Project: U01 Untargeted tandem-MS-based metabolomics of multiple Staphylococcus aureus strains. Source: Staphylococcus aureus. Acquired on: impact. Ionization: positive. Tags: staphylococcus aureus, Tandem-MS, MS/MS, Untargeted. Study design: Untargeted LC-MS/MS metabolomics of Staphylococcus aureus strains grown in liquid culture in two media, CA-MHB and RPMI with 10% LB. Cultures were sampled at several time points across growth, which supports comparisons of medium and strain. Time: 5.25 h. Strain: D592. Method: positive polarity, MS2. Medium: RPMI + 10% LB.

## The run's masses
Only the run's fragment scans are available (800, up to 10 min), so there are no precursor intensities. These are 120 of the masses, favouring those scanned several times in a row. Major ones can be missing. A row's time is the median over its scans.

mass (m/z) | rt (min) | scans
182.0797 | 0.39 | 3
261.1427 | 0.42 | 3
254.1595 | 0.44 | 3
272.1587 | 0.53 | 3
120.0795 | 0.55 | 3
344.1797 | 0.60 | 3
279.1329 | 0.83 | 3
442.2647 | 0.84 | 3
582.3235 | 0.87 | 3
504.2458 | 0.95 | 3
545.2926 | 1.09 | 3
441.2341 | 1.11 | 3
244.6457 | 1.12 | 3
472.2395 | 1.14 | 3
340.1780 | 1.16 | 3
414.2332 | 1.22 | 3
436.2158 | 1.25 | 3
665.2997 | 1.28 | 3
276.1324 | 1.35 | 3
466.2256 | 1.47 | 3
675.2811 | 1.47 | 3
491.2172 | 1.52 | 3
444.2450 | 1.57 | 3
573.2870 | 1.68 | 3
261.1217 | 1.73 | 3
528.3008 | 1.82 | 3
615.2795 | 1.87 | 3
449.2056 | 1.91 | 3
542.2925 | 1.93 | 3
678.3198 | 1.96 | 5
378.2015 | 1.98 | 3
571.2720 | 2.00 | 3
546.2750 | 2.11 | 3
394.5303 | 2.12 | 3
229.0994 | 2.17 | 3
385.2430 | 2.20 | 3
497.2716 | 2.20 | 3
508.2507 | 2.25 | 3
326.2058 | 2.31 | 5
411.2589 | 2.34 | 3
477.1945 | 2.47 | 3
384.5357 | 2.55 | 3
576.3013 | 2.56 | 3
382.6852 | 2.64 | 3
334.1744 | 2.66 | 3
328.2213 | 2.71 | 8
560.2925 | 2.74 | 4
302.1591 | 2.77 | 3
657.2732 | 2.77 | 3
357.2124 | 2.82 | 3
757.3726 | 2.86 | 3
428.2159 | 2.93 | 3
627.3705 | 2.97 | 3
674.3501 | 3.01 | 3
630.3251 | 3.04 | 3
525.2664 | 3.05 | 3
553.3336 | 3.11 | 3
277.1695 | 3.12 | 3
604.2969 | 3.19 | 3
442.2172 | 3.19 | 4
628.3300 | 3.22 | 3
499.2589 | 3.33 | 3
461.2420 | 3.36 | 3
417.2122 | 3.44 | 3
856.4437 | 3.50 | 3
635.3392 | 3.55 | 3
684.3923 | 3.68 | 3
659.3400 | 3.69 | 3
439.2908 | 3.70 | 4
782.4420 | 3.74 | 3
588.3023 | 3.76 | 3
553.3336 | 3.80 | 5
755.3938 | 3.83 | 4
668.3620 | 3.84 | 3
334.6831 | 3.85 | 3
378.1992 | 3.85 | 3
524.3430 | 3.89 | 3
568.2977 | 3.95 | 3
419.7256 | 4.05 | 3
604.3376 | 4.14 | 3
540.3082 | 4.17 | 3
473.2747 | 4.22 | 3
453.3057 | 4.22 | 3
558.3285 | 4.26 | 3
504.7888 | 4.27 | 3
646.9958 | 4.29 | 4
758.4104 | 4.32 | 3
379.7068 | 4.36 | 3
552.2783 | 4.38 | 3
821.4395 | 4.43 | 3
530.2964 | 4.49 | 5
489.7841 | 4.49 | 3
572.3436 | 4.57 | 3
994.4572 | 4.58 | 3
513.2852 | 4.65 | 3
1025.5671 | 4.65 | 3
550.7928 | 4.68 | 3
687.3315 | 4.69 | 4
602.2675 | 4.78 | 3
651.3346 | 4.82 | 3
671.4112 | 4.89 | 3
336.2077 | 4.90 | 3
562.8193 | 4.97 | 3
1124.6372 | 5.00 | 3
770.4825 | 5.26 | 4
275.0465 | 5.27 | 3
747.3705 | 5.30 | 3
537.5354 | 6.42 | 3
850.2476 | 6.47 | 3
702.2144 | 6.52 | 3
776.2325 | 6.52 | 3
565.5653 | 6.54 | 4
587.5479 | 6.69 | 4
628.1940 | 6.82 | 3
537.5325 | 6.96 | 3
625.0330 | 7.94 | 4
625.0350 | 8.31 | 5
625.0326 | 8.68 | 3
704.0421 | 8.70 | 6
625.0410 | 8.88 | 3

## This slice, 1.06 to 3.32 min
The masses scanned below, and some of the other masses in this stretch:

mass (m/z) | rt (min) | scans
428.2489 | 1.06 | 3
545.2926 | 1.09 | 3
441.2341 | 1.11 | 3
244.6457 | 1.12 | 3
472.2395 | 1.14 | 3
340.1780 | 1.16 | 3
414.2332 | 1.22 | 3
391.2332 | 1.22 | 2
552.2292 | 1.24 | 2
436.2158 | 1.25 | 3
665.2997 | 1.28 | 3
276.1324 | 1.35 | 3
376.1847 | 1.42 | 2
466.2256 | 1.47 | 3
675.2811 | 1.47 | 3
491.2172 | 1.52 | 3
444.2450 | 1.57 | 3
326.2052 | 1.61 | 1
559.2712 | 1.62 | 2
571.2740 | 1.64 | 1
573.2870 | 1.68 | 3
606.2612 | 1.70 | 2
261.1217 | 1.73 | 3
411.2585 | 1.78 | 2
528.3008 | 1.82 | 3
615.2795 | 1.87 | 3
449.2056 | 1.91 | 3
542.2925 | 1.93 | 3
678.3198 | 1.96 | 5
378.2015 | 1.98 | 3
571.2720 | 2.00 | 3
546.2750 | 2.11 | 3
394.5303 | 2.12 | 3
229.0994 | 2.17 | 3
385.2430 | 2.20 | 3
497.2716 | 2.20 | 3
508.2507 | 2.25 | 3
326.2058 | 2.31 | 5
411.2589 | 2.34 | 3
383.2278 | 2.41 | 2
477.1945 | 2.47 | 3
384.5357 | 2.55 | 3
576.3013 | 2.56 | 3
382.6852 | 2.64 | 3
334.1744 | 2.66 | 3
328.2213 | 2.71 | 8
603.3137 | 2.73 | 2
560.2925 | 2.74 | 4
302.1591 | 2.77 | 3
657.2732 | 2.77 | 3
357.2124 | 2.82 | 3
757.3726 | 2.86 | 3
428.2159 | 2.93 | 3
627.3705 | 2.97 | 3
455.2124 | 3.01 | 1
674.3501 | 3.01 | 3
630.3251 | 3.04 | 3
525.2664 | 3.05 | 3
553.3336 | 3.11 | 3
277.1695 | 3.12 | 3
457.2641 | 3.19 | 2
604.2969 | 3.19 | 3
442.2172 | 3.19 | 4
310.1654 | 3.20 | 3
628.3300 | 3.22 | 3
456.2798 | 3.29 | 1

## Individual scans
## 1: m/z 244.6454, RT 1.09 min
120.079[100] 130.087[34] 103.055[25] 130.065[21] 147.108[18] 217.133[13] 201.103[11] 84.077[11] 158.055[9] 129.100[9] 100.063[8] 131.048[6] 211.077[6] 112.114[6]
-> Unknown.

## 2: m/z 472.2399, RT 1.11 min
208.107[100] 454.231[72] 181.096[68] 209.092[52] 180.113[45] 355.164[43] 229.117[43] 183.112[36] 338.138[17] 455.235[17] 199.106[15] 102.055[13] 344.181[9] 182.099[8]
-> Ion C20H34N5O8+, likely [M+H]+ of C20H33N5O8; structure open.
Candidates for C20H33N5O8 [M+H]+, with the chance of each:
0.13 CC(C)C(NC(=O)C(CCC(=O)O)NC(=O)C1CCCN1C(=O)C(N)CCC(N)=O)C(=O)O (in silico)
0.03 CC(C)C(NC(=O)C(CCC(=O)O)NC(=O)C(CCC(N)=O)NC(=O)C1CCCN1)C(=O)O (in silico)
0.84 something else
Fragment ions:
102.055 = C4H8NO2+
180.113 = C9H14N3O+
181.096 = C9H13N2O2+
183.112 = C9H15N2O2+
199.106 = C9H15N2O3+
208.107 = C10H14N3O2+
209.092 = C10H13N2O3+
229.117 = C10H17N2O4+
344.181 = C15H26N3O6+ loss of C5H8N2O2
454.231 = C20H32N5O7+ loss of H2O

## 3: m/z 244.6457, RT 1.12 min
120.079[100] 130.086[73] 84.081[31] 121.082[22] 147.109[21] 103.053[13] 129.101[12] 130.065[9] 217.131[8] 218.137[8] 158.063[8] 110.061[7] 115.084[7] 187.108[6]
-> Not annotated.

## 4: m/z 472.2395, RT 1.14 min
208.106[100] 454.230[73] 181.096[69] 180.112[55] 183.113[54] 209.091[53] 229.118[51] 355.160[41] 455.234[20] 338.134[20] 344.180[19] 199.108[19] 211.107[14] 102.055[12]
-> Ion formula probably C20H34N5O8+.
Candidates for C20H33N5O8 [M+H]+, with the chance of each:
0.13 CC(C)C(NC(=O)C(CCC(=O)O)NC(=O)C1CCCN1C(=O)C(N)CCC(N)=O)C(=O)O (in silico)
0.03 CC(C)C(NC(=O)C(CCC(=O)O)NC(=O)C(CCC(N)=O)NC(=O)C1CCCN1)C(=O)O (in silico)
0.84 something else
Fragment ions:
102.055 = C4H8NO2+
180.112 = C9H14N3O+
181.096 = C9H13N2O2+
183.113 = C9H15N2O2+
199.108 = C9H15N2O3+
208.106 = C10H14N3O2+
209.091 = C10H13N2O3+
211.107 = C10H15N2O3+
229.118 = C10H17N2O4+
338.134 = C15H20N3O6+ loss of C5H14N2O2
344.180 = C15H26N3O6+ loss of C5H8N2O2
355.160 = C15H23N4O6+ loss of C5H11NO2
454.230 = C20H32N5O7+ loss of H2O

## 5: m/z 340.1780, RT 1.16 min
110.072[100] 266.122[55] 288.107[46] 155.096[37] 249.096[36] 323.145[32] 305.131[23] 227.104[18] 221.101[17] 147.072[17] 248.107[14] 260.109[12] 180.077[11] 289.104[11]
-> Likely metal adduct ion.

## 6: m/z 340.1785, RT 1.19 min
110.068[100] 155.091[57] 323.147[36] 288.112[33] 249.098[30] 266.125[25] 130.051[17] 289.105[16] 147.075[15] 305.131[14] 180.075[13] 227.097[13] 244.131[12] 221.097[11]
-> Likely metal adduct ion.

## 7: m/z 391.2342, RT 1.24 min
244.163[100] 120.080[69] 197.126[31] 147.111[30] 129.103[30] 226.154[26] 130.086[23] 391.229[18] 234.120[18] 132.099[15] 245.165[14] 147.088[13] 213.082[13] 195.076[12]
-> Small ions: 147.111 C6H15N2O2+, 129.103 C6H13N2O+, 120.080 C8H10N+.

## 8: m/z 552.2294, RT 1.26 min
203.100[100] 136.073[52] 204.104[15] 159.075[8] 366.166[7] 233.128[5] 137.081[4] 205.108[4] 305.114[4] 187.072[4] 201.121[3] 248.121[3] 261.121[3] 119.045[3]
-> Tentatively CC(NC(=O)C(N)CC(=O)O)C(=O)NC(Cc1ccc(O)cc1)C(=O)N1CCCC1C(=O)NC(CO)C(=O)O or a related isomer (C24H33N5O10, [M+H]+). Class: Polypeptides.
Fragment ions:
159.075 = C6H11N2O3+
233.128 = C13H17N2O2+

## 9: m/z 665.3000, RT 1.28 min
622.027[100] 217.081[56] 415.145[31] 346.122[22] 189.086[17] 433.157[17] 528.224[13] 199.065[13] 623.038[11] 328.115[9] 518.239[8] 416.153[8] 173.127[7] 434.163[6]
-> Ion C26H45N6O14+, likely [M+H]+ of C26H44N6O14; structure open. Class: Polypeptides.
Fragment ions:
173.127 = C8H17N2O2+
433.157 = C16H25N4O10+

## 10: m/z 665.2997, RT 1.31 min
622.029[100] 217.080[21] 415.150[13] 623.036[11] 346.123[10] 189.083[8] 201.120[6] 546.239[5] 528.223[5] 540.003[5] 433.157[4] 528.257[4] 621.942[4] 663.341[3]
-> Ion C26H45N6O14+, likely [M+H]+ of C26H44N6O14; structure open. Some main peaks are unassigned, so the spectrum may be mixed.

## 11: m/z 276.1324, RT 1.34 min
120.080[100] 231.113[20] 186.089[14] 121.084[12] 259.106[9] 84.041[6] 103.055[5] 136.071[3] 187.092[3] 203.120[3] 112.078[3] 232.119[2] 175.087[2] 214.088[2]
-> Tentatively Cyclo(S-Phe-S-Gln), NC(=O)CCC1NC(=O)C(Cc2ccccc2)NC1=O or a related isomer (C14H17N3O3, [M+H]+). Class: Carboxylic acids and derivatives.
Fragment ions:
120.080 = C8H10N+ loss of C6H8N2O3
186.089 = C12H12NO+ loss of C2H6N2O2
231.113 = C13H15N2O2+ loss of CH3NO
259.106 = C14H15N2O3+ loss of NH3

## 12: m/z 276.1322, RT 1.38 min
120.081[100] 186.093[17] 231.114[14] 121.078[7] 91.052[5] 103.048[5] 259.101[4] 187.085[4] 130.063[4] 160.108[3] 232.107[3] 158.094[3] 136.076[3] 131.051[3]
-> Tentatively Cyclo(S-Phe-S-Gln), NC(=O)CCC1NC(=O)C(Cc2ccccc2)NC1=O or a related isomer (C14H17N3O3, [M+H]+). Class: Carboxylic acids and derivatives.
Fragment ions:
120.081 = C8H10N+ loss of C6H8N2O3

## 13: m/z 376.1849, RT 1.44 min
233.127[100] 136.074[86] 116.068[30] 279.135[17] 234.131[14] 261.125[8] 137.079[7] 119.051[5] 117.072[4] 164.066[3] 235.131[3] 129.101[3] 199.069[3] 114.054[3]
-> Tentatively Pro-Tyr-Pro, O=C(NC(Cc1ccc(O)cc1)C(=O)N1CCCC1C(=O)O)C1CCCN1 or a related isomer (C19H25N3O5, [M+H]+). Class: Polypeptides.
Fragment ions:
136.074 = C8H10NO+
233.127 = C13H17N2O2+ loss of C6H9NO3

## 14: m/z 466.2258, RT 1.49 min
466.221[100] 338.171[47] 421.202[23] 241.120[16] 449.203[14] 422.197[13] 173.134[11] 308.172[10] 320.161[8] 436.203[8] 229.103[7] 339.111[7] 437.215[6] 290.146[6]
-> Ion C19H33N5NaO7+, likely [M+Na]+ of C19H33N5O7; structure open. A better scan would help confirm this.
Fragment ions:
320.161 = C16H22N3O4+
338.171 = C16H24N3O5+ loss of C3H9N2NaO2
421.202 = C18H30N4NaO6+ loss of CH3NO
422.197 = C17H29N5NaO6+ loss of C2H4O
466.221 = C19H33N5NaO7+ (precursor)

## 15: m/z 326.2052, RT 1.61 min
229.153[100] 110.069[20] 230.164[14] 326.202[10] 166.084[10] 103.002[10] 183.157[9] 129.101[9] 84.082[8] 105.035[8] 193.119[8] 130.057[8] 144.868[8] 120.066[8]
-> Ion C16H28N3O4+, likely [M+H]+ of C16H27N3O4; structure open. A better scan would help confirm this.
Candidates for C16H27N3O4 [M+H]+, with the chance of each:
0.10 Pro-Pro-Ile, CCC(C)C(NC(=O)C1CCCN1C(=O)C1CCCN1)C(=O)O
0.06 CC(C)C(NC(=O)C1CCN(C(=O)C2CCCN2)CC1)C(=O)O
0.03 Pro-Pro-Leu, CC(C)CC(NC(=O)C1CCCN1C(=O)C1CCCN1)C(=O)O
0.81 something else
Fragment ions:
103.002 = C3H3O4+
120.066 = C4H10NO3+
129.101 = C6H13N2O+ loss of C10H15NO3
166.084 = C9H12NO2+ loss of C7H16N2O2
229.153 = C11H21N2O3+ loss of C5H7NO
230.164 = C14H20N3+
326.202 = C16H28N3O4+ (precursor)

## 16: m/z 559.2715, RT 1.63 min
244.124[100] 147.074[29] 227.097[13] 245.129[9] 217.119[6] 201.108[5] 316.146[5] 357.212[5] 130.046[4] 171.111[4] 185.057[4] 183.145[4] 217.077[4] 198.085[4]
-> Ion C23H39N6O10+, likely [M+H]+ of C23H38N6O10; structure open. Class: Polypeptides. A better scan would help confirm this.
Fragment ions:
171.111 = C8H15N2O2+
201.108 = C6H13N6O2+
227.097 = C5H15N4O6+
244.124 = C5H18N5O6+

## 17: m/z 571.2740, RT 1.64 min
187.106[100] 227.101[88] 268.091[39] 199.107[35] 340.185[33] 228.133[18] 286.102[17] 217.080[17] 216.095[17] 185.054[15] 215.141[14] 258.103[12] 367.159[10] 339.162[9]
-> Ion formula probably C24H39N6O10+.
Fragment ions:
185.054 = C7H9N2O4+
187.106 = C8H15N2O3+
199.107 = C9H15N2O3+
215.141 = C15H19O+
228.133 = C10H18N3O3+
268.091 = C11H14N3O5+
286.102 = C11H16N3O6+
340.185 = C16H26N3O5+

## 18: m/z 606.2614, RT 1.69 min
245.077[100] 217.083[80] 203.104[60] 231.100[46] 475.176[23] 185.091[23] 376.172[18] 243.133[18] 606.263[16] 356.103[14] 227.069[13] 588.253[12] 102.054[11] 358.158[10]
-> Ion C24H40N5O13+, likely [M+H]+ of C24H39N5O13; structure open.
Fragment ions:
102.054 = C4H8NO2+
185.091 = C8H13N2O3+
227.069 = C14H11O3+
231.100 = C14H15O3+
243.133 = C11H19N2O4+
245.077 = C9H13N2O6+
356.103 = C9H18N5O10+
588.253 = C24H38N5O12+ loss of H2O
606.263 = C24H40N5O13+ (precursor)

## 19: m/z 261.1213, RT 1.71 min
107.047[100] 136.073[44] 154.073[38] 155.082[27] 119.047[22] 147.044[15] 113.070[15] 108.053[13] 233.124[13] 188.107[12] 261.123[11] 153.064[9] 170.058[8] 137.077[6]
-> [M+H]+ of C14H16N2O3; probably cyclo(tyrosyl-prolyl), O=C1NC(Cc2ccc(O)cc2)C(=O)N2CCCC12 or a near isomer. Class: Carboxylic acids and derivatives.
Fragment ions:
107.047 = C7H7O+ loss of C7H10N2O2
113.070 = C5H9N2O+ loss of C9H8O2
119.047 = C8H7O+ loss of C6H10N2O2
147.044 = C9H7O2+ loss of C5H10N2O
153.064 = C7H9N2O2+ loss of C7H8O
155.082 = C7H11N2O2+ loss of C7H6O
170.058 = C11H8NO+ loss of C3H9NO2
188.107 = C12H14NO+ loss of C2H3NO2
261.123 = C14H17N2O3+ (precursor)

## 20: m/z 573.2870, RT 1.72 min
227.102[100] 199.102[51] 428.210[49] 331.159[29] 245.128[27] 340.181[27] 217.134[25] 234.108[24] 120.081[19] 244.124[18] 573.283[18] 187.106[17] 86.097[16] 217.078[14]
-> Ion C24H41N6O10+, likely [M+H]+ of C24H40N6O10; structure open.
Fragment ions:
86.097 = C5H12N+
120.081 = C8H10N+
187.106 = C8H15N2O3+
199.102 = C4H15N4O5+
217.134 = C13H17N2O+
234.108 = C8H16N3O5+
244.124 = C5H18N5O6+
245.128 = C14H17N2O2+
340.181 = C11H26N5O7+
428.210 = C18H30N5O7+ loss of C6H11NO3
573.283 = C24H41N6O10+ (precursor)

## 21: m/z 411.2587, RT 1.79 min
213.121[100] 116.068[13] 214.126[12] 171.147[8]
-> [M+H]+ of C20H34N4O5; probably CC(C)C(N)C(=O)NC(C(=O)N1CCCC1C(=O)N1CCCC1C(=O)O)C(C)C or a near isomer. Class: Polypeptides.
Fragment ions:
171.147 = C9H19N2O+
213.121 = C10H17N2O3+ loss of C10H18N2O2

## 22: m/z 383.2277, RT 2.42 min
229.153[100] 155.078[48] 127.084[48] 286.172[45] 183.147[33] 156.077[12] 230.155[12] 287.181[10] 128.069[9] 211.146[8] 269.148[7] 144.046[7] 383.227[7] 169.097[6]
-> Ion C18H31N4O5+, likely [M+H]+ of C18H30N4O5; structure open. Class: Polypeptides.
Candidates for C18H30N4O5 [M+H]+, with the chance of each:
0.09 CCC(C)C(NC(=O)C1CCCN1C(=O)CNC(=O)C1CCCN1)C(=O)O (in silico)
0.05 CC(C)CC(NC(=O)C1CCCN1C(=O)CNC(=O)C1CCCN1)C(=O)O (in silico)
0.86 something else
Fragment ions:
156.077 = C6H10N3O2+
169.097 = C8H13N2O2+
183.147 = C10H19N2O+
211.146 = C16H19+
229.153 = C11H21N2O3+ loss of C7H10N2O2
269.148 = C13H21N2O4+ loss of C5H10N2O
383.227 = C18H31N4O5+ (precursor)

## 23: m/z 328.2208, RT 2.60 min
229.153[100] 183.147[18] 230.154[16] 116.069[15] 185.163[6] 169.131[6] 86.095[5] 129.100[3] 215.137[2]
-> Ion C16H30N3O4+, likely [M+H]+ of C16H29N3O4; structure open. Class: Carboxylic acids and derivatives.
Candidates for C16H29N3O4 [M+H]+, with the chance of each:
0.50 Diprotin B, CC(C)CC(NC(=O)C1CCCN1C(=O)C(N)C(C)C)C(=O)O
0.31 CCC(C)C(NC(=O)C1CCCN1C(=O)C(N)C(C)C)C(=O)O
0.19 something else
Fragment ions:
86.095 = C5H12N+
116.069 = C5H10NO2+
183.147 = C10H19N2O+ loss of C6H11NO3
185.163 = C10H21N2O+ loss of C6H9NO3
229.153 = C11H21N2O3+ loss of C5H9NO

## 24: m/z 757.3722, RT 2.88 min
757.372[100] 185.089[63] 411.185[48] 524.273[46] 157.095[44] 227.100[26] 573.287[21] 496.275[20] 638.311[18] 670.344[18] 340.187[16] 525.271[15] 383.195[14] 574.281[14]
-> Ion C32H53N8O13+, likely [M+H]+ of C32H52N8O13; structure open. Class: Polypeptides.
Fragment ions:
638.311 = C28H44N7O10+ loss of C4H9NO3
757.372 = C32H53N8O13+ (precursor)

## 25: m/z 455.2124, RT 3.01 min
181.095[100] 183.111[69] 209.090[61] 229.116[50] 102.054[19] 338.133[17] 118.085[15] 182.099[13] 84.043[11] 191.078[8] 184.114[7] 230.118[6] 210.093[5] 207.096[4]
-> Composition C20H31N4O8+; not identified further.
Fragment ions:
84.043 = C4H6NO+
102.054 = C4H8NO2+
118.085 = C5H12NO2+
181.095 = C9H13N2O2+
183.111 = C9H15N2O2+
191.078 = C5H11N4O4+
207.096 = C7H15N2O5+
209.090 = C10H13N2O3+
229.116 = C10H17N2O4+
338.133 = C15H20N3O6+ loss of C5H11NO2

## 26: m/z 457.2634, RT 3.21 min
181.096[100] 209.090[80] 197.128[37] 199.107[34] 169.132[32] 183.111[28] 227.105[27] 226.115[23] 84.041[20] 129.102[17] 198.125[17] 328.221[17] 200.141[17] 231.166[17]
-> Ion C21H37N4O7+, likely [M+H]+ of C21H36N4O7; structure open. Class: Polypeptides.
Candidates for C21H36N4O7 [M+H]+, with the chance of each:
0.07 CC(C)CC(NC(=O)C(NC(=O)C1CCCN1C(=O)C(N)CCC(=O)O)C(C)C)C(=O)O (in silico)
0.04 CCC(C)C(NC(=O)C(NC(=O)C1CCCN1C(=O)C(N)CCC(=O)O)C(C)C)C(=O)O (in silico)
0.89 something else
Fragment ions:
129.102 = C6H13N2O+
169.132 = C9H17N2O+
181.096 = C9H13N2O2+
183.111 = C9H15N2O2+
197.128 = C10H17N2O2+
199.107 = C9H15N2O3+
200.141 = C14H18N+
209.090 = C10H13N2O3+
227.105 = C15H15O2+
328.221 = C16H30N3O4+ loss of C5H7NO3

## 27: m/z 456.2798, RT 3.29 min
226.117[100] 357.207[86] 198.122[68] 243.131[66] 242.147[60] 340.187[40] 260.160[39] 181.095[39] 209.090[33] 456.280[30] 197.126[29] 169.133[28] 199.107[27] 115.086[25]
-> Ion C21H38N5O6+, likely [M+H]+ of C21H37N5O6; structure open.
Candidates for C21H37N5O6 [M+H]+, with the chance of each:
0.15 CC(C)CC(NC(=O)C(CCC(N)=O)NC(=O)C1CCCN1C(=O)C(N)C(C)C)C(=O)O (in silico)
0.05 CCC(C)C(NC(=O)C(CCC(N)=O)NC(=O)C1CCCN1C(=O)C(N)C(C)C)C(=O)O (in silico)
0.80 something else
Fragment ions:
115.086 = C5H11N2O+
169.133 = C9H17N2O+
198.122 = C9H16N3O2+
199.107 = C9H15N2O3+
209.090 = C10H13N2O3+
226.117 = C10H16N3O3+
260.160 = C11H22N3O4+ loss of C10H16N2O2
456.280 = C21H38N5O6+ (precursor)

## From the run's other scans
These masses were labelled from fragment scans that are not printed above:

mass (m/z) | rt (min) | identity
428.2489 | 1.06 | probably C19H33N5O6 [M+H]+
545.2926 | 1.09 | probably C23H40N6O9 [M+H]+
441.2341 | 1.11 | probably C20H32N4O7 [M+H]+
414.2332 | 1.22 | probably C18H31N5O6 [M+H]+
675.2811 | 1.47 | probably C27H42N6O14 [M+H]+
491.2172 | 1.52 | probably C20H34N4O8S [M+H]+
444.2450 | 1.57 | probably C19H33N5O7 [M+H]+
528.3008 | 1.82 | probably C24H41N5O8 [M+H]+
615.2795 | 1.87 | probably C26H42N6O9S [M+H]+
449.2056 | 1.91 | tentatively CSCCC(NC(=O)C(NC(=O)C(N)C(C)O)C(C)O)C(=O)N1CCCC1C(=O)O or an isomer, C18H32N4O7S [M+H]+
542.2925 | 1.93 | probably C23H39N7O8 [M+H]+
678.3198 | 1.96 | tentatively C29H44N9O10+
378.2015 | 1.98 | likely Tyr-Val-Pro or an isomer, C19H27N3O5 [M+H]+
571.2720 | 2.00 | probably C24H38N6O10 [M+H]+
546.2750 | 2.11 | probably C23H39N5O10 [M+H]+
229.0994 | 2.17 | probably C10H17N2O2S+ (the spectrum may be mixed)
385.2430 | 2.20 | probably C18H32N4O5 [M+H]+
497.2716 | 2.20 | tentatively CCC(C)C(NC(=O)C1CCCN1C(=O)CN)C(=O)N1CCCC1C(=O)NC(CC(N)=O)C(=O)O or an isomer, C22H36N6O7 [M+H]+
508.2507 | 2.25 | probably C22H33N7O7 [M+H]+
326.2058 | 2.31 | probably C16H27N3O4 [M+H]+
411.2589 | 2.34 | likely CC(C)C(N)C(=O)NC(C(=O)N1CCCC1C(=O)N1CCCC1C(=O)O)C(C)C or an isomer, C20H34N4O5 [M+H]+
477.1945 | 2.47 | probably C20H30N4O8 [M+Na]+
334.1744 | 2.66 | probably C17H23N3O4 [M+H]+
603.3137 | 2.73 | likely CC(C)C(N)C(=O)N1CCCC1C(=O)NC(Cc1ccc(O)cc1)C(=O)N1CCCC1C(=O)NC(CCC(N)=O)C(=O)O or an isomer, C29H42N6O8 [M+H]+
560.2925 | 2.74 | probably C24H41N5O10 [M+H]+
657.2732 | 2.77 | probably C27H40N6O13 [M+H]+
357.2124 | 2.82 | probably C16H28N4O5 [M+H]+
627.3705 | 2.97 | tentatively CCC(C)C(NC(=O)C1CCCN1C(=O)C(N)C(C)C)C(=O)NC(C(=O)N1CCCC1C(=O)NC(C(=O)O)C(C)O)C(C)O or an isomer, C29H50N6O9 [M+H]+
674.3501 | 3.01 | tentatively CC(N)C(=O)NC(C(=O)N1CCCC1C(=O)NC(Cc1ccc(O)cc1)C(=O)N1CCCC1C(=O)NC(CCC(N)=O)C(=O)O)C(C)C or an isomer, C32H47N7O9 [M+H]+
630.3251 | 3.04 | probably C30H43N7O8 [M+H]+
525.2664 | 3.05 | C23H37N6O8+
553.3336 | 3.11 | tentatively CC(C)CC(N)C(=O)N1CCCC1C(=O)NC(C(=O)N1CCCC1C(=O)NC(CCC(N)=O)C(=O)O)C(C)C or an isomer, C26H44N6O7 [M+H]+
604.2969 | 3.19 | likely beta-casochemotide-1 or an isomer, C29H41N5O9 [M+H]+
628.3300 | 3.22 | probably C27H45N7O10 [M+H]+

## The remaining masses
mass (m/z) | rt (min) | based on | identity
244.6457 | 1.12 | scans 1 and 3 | unassigned
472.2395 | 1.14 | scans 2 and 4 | probably C20H33N5O8 [M+H]+
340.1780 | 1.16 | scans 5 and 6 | probably a metal adduct ion
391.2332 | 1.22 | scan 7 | unassigned
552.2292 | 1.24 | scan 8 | tentatively CC(NC(=O)C(N)CC(=O)O)C(=O)NC(Cc1ccc(O)cc1)C(=O)N1CCCC1C(=O)NC(CO)C(=O)O or an isomer, C24H33N5O10 [M+H]+
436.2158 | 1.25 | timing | probably [M+Na]+ of the molecule that gives 414.2332 (C18H31N5O6)
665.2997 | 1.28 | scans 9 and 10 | probably C26H44N6O14 [M+H]+
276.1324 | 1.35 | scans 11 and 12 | tentatively Cyclo(S-Phe-S-Gln) or an isomer, C14H17N3O3 [M+H]+
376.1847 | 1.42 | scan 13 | tentatively Pro-Tyr-Pro or an isomer, C19H25N3O5 [M+H]+
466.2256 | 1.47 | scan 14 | probably C19H33N5O7 [M+Na]+
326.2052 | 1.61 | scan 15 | probably C16H27N3O4 [M+H]+
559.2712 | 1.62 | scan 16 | probably C23H38N6O10 [M+H]+
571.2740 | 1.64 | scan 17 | tentatively C24H39N6O10+
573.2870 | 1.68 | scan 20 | probably C24H40N6O10 [M+H]+
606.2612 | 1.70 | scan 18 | probably C24H39N5O13 [M+H]+
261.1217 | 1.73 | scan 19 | likely cyclo(tyrosyl-prolyl) or an isomer, C14H16N2O3 [M+H]+
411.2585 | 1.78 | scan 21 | likely CC(C)C(N)C(=O)NC(C(=O)N1CCCC1C(=O)N1CCCC1C(=O)O)C(C)C or an isomer, C20H34N4O5 [M+H]+
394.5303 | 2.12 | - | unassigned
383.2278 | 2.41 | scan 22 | probably C18H30N4O5 [M+H]+
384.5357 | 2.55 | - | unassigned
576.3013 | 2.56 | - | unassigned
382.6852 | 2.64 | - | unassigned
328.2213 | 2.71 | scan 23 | probably C16H29N3O4 [M+H]+
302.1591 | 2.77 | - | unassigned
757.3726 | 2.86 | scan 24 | probably C32H52N8O13 [M+H]+
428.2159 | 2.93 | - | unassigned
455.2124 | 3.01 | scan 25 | C20H31N4O8+
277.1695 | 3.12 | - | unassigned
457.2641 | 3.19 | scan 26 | probably C21H36N4O7 [M+H]+
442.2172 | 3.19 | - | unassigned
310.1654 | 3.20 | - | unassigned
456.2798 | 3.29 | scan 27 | probably C21H37N5O6 [M+H]+

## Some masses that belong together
- At 1.22 min, 2 masses probably come from one molecule, C18H31N5O6: 414.2332 [M+H]+ and 436.2158 [M+Na]+.